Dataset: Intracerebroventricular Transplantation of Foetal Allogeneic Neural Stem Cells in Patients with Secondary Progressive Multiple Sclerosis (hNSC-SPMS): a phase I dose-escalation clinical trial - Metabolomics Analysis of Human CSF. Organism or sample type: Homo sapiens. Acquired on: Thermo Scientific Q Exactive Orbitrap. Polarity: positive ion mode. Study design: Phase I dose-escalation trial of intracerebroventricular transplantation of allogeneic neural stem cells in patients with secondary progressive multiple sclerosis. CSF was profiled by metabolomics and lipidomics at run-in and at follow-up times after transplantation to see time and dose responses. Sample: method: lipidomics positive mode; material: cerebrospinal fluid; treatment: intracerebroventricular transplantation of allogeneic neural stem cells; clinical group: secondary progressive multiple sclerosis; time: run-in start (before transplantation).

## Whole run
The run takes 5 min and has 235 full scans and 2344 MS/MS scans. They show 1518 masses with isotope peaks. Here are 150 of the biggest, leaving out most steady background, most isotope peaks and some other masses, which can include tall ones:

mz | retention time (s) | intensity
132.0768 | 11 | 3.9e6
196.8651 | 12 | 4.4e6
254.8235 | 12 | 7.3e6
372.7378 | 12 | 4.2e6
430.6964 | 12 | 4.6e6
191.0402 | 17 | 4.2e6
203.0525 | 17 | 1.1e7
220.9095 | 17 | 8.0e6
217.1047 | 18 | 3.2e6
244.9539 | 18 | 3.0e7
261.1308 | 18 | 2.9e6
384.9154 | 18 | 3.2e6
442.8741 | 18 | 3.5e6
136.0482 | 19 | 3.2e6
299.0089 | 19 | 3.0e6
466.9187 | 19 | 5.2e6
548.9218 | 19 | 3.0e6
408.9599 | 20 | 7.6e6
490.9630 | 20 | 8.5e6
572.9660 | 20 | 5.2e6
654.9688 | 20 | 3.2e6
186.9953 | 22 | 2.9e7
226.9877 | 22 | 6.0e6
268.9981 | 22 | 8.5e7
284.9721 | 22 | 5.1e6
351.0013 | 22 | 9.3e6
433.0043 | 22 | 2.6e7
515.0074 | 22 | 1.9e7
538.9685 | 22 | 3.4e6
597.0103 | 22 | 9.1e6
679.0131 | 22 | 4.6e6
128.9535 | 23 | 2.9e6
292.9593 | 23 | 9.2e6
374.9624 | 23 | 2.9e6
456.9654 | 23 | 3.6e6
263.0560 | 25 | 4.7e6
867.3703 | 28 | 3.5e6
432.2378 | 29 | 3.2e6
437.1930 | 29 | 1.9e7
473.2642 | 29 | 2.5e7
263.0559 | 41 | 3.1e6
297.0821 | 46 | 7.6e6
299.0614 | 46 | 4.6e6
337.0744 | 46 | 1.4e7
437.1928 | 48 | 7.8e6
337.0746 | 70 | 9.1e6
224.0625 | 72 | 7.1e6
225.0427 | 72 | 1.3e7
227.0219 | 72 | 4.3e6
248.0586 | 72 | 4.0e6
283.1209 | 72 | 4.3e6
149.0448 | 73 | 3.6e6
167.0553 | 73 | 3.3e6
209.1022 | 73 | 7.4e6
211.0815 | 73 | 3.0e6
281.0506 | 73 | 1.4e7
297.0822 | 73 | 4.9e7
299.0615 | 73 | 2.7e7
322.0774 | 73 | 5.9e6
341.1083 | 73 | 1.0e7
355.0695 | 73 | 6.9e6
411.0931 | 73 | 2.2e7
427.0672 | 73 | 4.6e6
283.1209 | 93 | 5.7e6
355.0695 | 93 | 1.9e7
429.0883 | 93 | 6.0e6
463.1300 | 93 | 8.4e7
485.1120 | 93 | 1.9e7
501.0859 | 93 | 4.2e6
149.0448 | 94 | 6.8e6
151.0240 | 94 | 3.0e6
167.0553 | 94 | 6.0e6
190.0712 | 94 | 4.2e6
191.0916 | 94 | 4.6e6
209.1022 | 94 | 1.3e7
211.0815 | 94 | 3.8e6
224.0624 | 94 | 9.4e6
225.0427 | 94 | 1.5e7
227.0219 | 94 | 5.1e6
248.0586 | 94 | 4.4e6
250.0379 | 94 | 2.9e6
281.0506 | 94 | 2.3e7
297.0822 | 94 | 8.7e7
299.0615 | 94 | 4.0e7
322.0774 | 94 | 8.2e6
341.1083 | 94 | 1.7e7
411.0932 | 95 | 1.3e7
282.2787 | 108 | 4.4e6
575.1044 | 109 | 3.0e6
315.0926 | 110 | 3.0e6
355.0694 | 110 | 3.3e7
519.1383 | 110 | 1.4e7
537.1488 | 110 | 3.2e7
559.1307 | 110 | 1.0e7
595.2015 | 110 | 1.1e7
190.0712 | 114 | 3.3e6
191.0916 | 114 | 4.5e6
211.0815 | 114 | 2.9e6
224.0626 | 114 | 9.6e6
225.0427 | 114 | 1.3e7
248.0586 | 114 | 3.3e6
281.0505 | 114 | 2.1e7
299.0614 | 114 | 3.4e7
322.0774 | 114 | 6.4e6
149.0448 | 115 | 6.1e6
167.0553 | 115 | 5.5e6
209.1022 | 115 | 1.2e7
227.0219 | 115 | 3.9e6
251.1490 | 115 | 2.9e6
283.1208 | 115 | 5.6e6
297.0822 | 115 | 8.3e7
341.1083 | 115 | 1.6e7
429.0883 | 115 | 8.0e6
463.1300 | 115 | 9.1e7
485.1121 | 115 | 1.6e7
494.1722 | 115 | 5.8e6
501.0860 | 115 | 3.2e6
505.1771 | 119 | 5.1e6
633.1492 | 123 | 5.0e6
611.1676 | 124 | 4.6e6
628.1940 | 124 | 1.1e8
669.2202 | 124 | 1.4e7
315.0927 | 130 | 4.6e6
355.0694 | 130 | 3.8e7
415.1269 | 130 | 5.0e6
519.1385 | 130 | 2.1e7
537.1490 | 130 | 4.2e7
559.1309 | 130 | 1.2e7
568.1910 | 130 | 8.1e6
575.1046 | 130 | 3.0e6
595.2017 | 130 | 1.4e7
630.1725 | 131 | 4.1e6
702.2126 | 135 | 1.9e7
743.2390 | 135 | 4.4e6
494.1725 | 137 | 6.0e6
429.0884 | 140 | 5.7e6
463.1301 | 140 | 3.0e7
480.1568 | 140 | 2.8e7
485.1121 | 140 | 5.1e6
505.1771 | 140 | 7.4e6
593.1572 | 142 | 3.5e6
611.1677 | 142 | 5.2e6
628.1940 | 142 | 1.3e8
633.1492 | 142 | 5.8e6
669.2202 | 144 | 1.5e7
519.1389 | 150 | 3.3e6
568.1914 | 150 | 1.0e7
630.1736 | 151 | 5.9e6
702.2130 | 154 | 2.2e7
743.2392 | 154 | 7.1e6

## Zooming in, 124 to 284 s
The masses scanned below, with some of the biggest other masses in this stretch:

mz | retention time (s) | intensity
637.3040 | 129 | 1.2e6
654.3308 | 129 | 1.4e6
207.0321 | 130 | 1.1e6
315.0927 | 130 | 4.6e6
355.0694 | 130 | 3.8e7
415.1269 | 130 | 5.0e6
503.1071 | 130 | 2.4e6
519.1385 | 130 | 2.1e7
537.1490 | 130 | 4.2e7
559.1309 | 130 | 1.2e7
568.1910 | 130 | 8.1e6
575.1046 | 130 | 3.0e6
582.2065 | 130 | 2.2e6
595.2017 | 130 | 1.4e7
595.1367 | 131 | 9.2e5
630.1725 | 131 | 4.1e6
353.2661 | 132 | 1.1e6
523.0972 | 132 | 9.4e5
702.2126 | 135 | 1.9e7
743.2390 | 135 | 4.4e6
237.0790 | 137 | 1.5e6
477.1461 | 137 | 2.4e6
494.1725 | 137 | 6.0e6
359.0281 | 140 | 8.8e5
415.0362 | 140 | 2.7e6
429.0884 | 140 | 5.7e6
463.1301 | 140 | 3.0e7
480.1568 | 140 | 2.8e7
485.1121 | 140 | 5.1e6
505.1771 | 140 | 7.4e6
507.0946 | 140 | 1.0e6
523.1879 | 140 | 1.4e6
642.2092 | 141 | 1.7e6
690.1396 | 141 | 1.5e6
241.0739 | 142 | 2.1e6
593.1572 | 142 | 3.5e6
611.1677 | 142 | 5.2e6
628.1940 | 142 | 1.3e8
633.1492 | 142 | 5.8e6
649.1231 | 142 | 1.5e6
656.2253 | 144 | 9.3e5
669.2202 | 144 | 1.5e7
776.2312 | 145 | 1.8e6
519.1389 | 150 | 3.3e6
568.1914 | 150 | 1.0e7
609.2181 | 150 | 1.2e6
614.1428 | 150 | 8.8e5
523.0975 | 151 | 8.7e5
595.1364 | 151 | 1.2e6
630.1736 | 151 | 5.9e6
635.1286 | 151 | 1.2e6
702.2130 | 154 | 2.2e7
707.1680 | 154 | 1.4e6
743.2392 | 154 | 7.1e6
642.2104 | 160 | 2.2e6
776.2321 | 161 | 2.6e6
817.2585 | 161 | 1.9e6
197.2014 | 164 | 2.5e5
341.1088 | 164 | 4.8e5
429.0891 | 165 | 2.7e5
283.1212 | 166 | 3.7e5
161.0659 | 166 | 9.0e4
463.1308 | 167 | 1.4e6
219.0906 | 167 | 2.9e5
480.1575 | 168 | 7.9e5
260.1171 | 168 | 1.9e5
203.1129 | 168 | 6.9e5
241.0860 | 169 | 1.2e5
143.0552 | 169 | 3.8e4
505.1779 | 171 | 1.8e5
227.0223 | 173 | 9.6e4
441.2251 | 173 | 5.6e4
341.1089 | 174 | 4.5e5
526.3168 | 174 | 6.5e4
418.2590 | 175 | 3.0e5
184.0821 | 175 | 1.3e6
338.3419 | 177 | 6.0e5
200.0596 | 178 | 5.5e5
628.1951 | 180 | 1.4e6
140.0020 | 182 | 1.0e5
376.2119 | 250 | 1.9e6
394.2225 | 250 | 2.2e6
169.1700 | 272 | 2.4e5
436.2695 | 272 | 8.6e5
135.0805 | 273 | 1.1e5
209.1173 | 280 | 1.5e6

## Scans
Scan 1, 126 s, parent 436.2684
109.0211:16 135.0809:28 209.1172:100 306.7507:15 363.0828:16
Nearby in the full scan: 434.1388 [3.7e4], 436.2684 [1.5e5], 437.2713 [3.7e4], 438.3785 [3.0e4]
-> [M+NH4]+ of C24H34O6, probably CC(C)OCC(O)COc1ccc(C(C)(C)c2ccc(OCC(O)CO)cc2)cc1. Likely class: Benzene and substituted derivatives. A better scan would help confirm this.
Annotated peaks:
135.0809 C9H11O+
209.1172 C12H17O3+
Chance of each structure for C24H34O6 [M+NH4]+:
0.73 CC(C)OCC(O)COc1ccc(C(C)(C)c2ccc(OCC(O)CO)cc2)cc1
0.27 none of these

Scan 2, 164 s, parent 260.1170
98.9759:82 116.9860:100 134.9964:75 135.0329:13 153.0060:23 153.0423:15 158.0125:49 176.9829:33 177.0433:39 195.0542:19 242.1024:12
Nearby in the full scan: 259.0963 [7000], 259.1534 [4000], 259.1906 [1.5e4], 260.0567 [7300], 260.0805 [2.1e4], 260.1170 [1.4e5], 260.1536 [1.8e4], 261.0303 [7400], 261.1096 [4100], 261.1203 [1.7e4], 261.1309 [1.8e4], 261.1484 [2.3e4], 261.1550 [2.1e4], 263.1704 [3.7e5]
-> Reads as calcium adduct ion (CaC10H22NO4+).

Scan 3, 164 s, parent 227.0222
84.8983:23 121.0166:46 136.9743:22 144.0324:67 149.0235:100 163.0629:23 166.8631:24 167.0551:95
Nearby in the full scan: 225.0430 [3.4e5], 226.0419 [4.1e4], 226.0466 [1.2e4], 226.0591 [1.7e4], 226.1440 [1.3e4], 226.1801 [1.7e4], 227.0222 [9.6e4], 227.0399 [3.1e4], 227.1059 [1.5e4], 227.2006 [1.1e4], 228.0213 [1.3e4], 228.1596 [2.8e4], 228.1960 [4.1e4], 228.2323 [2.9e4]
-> Reads as siloxane background ion. The spectrum may be mixed.

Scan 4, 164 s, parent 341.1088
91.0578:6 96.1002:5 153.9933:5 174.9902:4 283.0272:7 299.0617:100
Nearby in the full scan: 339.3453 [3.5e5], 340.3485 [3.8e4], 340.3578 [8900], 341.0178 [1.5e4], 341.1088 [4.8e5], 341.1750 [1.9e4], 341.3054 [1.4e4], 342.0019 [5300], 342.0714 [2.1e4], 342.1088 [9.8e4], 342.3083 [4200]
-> Reads as siloxane background ion.

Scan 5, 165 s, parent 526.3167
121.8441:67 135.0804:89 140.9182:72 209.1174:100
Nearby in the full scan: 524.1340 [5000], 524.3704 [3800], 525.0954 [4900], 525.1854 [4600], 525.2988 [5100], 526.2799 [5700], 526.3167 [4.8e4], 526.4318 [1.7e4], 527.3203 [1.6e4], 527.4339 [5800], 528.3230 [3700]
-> Tentative composition C31H44NO6+.
Annotated peaks:
135.0804 C9H11O+
209.1174 C12H17O3+

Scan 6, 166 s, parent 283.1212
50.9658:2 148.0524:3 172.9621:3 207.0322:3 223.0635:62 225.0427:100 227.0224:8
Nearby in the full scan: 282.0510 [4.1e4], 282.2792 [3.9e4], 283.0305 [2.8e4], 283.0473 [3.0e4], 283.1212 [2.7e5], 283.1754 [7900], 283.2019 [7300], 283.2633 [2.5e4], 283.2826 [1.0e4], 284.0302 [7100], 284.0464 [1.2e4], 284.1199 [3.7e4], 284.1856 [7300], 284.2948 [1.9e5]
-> Reads as siloxane background ion.

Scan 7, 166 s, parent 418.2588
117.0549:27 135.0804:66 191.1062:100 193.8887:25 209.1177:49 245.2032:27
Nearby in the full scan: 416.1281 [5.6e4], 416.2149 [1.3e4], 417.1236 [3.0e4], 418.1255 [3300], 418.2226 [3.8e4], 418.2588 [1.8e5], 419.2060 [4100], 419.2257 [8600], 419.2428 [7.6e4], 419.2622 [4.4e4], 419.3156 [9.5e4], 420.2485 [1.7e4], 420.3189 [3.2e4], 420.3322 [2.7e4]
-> Likely formula C24H32O5 ([M+NH4]+, ion C24H36NO5+).

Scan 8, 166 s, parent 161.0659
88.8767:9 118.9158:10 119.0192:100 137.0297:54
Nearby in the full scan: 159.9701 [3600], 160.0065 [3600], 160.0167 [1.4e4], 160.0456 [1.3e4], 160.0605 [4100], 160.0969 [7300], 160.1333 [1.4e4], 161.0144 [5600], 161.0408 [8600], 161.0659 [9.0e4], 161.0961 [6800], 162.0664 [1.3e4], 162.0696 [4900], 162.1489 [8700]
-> Reads as magnesium adduct ion (MgC5H13O4+). A better scan would help confirm this.

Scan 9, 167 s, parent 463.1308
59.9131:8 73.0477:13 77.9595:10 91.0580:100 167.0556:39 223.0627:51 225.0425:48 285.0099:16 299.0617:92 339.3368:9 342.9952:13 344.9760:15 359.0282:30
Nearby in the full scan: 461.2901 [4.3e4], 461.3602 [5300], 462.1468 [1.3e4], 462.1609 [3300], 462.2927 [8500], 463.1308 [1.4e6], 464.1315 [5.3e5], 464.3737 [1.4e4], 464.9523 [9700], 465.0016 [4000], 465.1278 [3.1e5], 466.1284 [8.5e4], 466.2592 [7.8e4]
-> Reads as siloxane background ion.

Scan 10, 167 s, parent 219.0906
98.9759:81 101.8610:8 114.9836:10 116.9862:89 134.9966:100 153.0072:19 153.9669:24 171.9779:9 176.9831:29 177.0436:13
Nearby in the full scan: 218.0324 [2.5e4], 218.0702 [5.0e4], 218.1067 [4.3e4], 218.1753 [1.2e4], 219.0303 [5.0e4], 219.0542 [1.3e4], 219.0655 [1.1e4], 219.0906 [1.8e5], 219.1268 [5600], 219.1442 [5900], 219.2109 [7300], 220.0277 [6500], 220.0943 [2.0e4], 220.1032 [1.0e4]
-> Reads as calcium adduct ion (CaC8H19O4+).

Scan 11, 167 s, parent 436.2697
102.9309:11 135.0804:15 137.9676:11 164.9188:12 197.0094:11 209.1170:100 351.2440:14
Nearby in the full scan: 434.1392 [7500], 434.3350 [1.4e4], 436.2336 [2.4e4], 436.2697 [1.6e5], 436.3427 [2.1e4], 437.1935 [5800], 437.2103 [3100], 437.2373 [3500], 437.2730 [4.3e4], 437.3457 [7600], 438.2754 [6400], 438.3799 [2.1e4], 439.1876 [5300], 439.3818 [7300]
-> Tentative composition C24H38NO6+.
Annotated peaks:
135.0804 C9H11O+
197.0094 C8H5O6+
209.1170 C12H17O3+

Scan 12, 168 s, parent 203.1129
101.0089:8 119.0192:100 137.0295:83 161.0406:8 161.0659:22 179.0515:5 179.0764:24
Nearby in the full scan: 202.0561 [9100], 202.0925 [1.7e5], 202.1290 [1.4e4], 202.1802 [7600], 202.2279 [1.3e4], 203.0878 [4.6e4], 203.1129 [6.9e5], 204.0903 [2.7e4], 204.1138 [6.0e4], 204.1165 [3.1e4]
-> Reads as magnesium adduct ion (MgC8H19O4+).

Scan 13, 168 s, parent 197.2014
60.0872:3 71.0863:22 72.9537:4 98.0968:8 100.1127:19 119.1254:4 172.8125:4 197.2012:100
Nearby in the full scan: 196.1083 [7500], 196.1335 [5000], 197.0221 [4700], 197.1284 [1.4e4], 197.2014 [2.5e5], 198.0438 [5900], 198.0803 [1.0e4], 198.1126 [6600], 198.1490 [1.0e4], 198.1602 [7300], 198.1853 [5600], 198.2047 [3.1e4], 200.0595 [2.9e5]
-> Tentative composition C12H25N2+.
Annotated peaks:
71.0863 C5H11+
98.0968 C6H12N+ loss of C6H13N
100.1127 C6H14N+ loss of C6H11N
197.2012 C12H25N2+ precursor

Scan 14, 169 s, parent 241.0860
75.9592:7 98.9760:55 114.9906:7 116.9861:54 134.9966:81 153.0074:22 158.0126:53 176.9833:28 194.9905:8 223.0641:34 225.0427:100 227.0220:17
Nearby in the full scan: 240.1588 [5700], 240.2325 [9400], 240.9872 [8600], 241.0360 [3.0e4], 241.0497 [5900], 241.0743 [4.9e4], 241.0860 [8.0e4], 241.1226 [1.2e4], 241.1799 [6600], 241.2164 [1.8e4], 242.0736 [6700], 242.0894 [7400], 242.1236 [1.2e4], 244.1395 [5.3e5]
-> Reads as calcium adduct ion (CaC9H17N2O3+). The spectrum may be mixed.

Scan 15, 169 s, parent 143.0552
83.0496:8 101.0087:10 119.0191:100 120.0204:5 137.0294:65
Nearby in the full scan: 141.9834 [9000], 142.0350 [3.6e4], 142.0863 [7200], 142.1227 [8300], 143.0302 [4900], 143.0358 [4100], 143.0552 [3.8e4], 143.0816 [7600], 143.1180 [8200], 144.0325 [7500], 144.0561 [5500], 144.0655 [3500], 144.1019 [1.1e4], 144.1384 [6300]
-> Reads as magnesium adduct ion (MgC5H11O3+).

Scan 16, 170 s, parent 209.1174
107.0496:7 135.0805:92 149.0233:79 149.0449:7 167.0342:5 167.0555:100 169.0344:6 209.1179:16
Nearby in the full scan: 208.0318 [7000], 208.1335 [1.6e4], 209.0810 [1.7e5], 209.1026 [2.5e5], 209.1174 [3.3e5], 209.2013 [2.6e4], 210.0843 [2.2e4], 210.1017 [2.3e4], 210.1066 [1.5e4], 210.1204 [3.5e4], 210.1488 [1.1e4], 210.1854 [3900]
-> The ion is C12H17O3+. May be an in-source fragment. Some main peaks are unassigned, so the spectrum may be mixed. The spectrum may be mixed.

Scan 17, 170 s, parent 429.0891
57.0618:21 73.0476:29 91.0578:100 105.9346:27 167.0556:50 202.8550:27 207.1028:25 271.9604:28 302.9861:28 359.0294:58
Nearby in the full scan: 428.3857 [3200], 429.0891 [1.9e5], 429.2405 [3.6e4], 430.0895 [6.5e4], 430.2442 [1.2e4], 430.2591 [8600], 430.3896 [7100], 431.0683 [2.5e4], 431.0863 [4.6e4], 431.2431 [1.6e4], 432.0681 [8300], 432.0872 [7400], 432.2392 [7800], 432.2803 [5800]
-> Reads as siloxane background ion.

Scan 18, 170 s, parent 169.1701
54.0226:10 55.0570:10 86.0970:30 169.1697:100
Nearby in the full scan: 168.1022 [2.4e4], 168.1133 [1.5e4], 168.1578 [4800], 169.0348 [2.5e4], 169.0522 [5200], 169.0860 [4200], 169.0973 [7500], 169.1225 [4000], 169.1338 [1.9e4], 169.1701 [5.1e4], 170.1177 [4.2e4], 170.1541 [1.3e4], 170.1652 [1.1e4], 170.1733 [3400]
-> Tentatively 4-Piperidinopiperidine, C1CCN(C2CCNCC2)CC1 (C10H20N2, [M+H]+). The spectrum may be mixed.
Annotated peaks:
86.0970 C5H12N+ loss of C5H9N
169.1697 C10H21N2+ precursor
Chance of each structure for C10H20N2 [M+H]+:
0.65 4-Piperidinopiperidine, C1CCN(C2CCNCC2)CC1
0.35 none of these

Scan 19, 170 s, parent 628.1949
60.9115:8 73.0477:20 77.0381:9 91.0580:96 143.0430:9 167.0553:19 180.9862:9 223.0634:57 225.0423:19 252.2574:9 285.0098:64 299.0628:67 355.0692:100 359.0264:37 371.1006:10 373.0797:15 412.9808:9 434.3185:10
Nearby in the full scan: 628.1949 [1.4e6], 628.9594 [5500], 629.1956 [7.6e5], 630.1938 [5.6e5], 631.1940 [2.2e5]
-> Reads as siloxane background ion.

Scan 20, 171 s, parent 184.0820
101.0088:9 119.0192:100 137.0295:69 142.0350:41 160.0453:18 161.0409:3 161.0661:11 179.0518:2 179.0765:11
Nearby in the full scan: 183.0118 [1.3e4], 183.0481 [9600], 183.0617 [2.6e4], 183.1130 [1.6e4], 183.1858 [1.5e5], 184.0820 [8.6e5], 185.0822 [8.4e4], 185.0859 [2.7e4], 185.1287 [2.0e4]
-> Reads as magnesium adduct ion (MgC7H14NO3+).

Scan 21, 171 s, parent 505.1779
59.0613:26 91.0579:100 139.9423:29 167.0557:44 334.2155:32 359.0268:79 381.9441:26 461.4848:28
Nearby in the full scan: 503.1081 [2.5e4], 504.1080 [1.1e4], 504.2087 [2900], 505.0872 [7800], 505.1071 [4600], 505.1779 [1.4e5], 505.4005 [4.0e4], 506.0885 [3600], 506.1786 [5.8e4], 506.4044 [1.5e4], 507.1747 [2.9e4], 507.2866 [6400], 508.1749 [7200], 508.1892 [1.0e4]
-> Reads as siloxane background ion.

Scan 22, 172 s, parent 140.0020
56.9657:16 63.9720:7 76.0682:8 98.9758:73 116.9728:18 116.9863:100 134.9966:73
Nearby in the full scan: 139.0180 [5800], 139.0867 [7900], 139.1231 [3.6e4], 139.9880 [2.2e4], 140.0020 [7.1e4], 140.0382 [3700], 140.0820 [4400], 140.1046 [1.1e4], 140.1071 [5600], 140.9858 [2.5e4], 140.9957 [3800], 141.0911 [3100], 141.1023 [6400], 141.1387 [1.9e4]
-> Reads as inorganic or metal-containing ion.

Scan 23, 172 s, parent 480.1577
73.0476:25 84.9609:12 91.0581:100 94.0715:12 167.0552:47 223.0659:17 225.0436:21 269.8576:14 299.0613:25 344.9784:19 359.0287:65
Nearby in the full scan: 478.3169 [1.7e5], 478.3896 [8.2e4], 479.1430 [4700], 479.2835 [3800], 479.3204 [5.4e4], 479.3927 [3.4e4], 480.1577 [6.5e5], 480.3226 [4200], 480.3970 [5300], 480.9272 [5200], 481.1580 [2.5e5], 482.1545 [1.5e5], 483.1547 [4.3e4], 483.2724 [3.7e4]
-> Reads as siloxane background ion.

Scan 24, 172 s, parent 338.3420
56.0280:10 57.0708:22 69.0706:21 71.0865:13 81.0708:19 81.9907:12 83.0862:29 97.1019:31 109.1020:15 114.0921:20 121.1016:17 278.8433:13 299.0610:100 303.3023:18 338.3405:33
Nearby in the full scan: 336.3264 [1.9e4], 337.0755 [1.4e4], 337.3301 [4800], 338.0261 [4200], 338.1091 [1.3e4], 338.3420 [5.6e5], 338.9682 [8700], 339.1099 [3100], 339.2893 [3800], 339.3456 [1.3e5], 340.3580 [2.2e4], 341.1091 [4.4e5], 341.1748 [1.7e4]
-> The ion is C22H44NO+. Likely class: Fatty Acyls.
Annotated peaks:
57.0708 C4H9+
69.0706 C5H9+
71.0865 C5H11+
81.0708 C6H9+
83.0862 C6H11+
97.1019 C7H13+
109.1020 C8H13+
114.0921 C6H12NO+
121.1016 C9H13+
338.3405 C22H44NO+ precursor

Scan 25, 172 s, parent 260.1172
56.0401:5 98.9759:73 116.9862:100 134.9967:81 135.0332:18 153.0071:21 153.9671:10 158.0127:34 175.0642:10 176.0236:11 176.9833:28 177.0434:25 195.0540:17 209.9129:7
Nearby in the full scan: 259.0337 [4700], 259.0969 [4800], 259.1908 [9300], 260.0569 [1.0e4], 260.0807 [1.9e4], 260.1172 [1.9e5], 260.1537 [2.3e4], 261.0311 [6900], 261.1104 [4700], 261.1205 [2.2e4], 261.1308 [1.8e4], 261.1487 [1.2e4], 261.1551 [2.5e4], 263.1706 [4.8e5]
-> Reads as calcium adduct ion (CaC10H22NO4+).

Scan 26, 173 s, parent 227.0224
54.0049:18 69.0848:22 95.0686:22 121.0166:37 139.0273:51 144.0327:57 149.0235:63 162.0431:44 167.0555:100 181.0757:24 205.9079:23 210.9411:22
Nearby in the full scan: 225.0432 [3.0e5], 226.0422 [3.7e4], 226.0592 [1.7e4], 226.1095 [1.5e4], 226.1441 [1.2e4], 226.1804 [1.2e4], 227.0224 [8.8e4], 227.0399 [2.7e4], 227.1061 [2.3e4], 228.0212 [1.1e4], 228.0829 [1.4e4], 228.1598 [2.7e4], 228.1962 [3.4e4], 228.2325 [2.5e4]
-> Reads as siloxane background ion. The spectrum may be mixed.

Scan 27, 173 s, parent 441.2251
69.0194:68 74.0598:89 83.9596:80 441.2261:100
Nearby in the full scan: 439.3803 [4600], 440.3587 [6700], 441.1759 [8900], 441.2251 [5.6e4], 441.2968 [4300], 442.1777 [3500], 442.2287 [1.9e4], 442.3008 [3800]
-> The ion is C24H34NaO6+. This ion alone may not settle the call. Some main peaks are unassigned, so the spectrum may be mixed.

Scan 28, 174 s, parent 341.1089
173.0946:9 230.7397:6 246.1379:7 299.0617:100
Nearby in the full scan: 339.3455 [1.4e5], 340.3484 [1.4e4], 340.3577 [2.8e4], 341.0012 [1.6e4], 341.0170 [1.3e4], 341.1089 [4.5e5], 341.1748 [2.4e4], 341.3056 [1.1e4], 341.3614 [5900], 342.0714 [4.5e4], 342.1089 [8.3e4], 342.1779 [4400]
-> Reads as siloxane background ion. A better scan would help confirm this.

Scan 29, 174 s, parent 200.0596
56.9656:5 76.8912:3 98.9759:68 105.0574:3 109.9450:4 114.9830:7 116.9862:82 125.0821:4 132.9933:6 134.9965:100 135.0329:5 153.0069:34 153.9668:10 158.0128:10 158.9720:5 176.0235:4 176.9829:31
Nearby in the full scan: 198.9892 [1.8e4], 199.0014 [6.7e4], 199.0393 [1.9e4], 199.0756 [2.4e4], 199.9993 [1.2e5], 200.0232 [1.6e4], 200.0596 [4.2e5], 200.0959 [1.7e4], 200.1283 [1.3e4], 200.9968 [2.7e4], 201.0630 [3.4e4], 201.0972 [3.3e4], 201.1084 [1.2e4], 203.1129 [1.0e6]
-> Reads as calcium adduct ion (CaC8H13N2Na+).

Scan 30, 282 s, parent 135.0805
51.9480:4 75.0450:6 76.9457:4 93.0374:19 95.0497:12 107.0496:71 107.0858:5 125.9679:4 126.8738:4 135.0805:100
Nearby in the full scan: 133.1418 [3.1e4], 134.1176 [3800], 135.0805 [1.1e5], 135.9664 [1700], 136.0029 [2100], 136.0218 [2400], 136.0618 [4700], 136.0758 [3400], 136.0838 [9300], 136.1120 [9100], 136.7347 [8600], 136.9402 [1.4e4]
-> The ion is C9H11O+. A better scan would help confirm this.
Annotated peaks:
95.0497 C6H7O+ loss of C3H4
107.0496 C7H7O+ loss of C2H4
107.0858 C8H11+ loss of CO
135.0805 C9H11O+ precursor

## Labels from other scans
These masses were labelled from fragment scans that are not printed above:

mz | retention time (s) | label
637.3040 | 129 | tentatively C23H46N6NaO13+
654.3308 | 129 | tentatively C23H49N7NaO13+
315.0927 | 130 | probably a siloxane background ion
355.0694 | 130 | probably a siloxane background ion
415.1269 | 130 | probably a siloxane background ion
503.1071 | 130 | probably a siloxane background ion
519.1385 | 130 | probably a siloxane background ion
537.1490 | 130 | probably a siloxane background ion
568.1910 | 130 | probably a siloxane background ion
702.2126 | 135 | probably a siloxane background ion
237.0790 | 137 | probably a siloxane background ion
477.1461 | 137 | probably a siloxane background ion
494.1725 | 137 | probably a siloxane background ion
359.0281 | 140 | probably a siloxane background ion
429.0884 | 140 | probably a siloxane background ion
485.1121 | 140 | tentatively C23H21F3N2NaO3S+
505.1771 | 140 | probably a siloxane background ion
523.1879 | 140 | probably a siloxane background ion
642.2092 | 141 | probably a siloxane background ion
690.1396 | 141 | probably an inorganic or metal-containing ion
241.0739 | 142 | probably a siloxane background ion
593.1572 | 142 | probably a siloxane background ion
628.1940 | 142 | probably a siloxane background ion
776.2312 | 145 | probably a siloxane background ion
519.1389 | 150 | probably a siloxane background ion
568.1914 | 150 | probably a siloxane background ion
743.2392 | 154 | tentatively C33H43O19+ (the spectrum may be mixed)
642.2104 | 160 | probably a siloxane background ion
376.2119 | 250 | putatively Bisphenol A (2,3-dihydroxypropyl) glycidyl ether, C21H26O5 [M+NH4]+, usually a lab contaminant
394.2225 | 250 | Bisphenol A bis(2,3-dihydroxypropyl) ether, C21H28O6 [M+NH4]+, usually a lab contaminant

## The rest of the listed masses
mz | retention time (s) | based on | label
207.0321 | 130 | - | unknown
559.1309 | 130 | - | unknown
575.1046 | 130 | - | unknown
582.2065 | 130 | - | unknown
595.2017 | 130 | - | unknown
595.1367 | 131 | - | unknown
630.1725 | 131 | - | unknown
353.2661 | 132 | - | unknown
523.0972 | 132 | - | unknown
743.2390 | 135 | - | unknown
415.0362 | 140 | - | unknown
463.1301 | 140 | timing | probably [M+H]+ of the molecule that gives 485.1121 (tentatively C23H21F3N2O3S)
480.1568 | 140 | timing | probably [M+NH4]+ of the molecule that gives 485.1121 (tentatively C23H21F3N2O3S)
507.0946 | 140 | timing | probably [M+2Na-H]+ of the molecule that gives 485.1121 (tentatively C23H21F3N2O3S)
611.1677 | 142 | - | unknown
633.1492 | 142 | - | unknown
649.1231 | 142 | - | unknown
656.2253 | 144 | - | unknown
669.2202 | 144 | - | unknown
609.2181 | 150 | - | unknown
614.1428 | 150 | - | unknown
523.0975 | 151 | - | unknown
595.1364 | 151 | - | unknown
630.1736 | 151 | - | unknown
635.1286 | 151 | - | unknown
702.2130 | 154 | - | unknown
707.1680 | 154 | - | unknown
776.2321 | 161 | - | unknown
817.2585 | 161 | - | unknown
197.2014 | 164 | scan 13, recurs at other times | tentatively C12H25N2+ (perhaps background, or a peak's tail)
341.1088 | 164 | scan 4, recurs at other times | probably a siloxane background ion (perhaps background, or a peak's tail)
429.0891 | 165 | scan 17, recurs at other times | probably a siloxane background ion (perhaps background, or a peak's tail)
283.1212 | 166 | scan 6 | probably a siloxane background ion
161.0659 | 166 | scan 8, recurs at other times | probably a magnesium adduct ion (perhaps background, or a peak's tail)
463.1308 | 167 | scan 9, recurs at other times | probably a siloxane background ion (perhaps background, or a peak's tail)
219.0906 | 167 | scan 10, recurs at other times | probably a calcium adduct ion (perhaps background, or a peak's tail)
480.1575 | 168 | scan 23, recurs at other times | probably a siloxane background ion (perhaps background, or a peak's tail)
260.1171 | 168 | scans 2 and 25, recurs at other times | probably a calcium adduct ion (perhaps background, or a peak's tail)
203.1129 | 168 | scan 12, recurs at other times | probably a magnesium adduct ion (perhaps background, or a peak's tail)
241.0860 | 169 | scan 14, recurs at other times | probably a calcium adduct ion (perhaps background, or a peak's tail)
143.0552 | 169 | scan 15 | probably a magnesium adduct ion
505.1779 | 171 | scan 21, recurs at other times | probably a siloxane background ion (perhaps background, or a peak's tail)
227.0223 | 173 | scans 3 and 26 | probably a siloxane background ion
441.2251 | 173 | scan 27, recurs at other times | probably C24H34NaO6+ (the spectrum may be mixed) (perhaps background, or a peak's tail)
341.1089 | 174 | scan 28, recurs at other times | probably a siloxane background ion (perhaps background, or a peak's tail)
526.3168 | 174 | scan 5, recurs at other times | tentatively C31H44NO6+ (perhaps background, or a peak's tail)
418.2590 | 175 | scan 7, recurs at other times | probably C24H32O5 [M+NH4]+ (perhaps background, or a peak's tail)
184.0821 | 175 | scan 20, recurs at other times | probably a magnesium adduct ion (perhaps background, or a peak's tail)
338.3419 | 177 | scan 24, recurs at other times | C22H44NO+ (perhaps background, or a peak's tail)
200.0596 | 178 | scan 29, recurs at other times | probably a calcium adduct ion (perhaps background, or a peak's tail)
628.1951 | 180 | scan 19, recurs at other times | probably a siloxane background ion (perhaps background, or a peak's tail)
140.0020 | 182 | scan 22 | probably an inorganic or metal-containing ion
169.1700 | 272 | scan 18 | tentatively 4-Piperidinopiperidine, C10H20N2 [M+H]+ (the spectrum may be mixed)
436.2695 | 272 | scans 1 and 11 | likely CC(C)OCC(O)COc1ccc(C(C)(C)c2ccc(OCC(O)CO)cc2)cc1, C24H34O6 [M+NH4]+, usually a lab contaminant
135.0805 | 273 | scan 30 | probably C9H11O+
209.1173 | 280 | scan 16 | probably C12H17O3+ (the spectrum may be mixed)

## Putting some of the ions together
- At 140 s, 4 masses probably come from one molecule, C23H21F3N2O3S: 485.1121 [M+Na]+, 463.1301 [M+H]+, 480.1568 [M+NH4]+ and 507.0946 [M+2Na-H]+.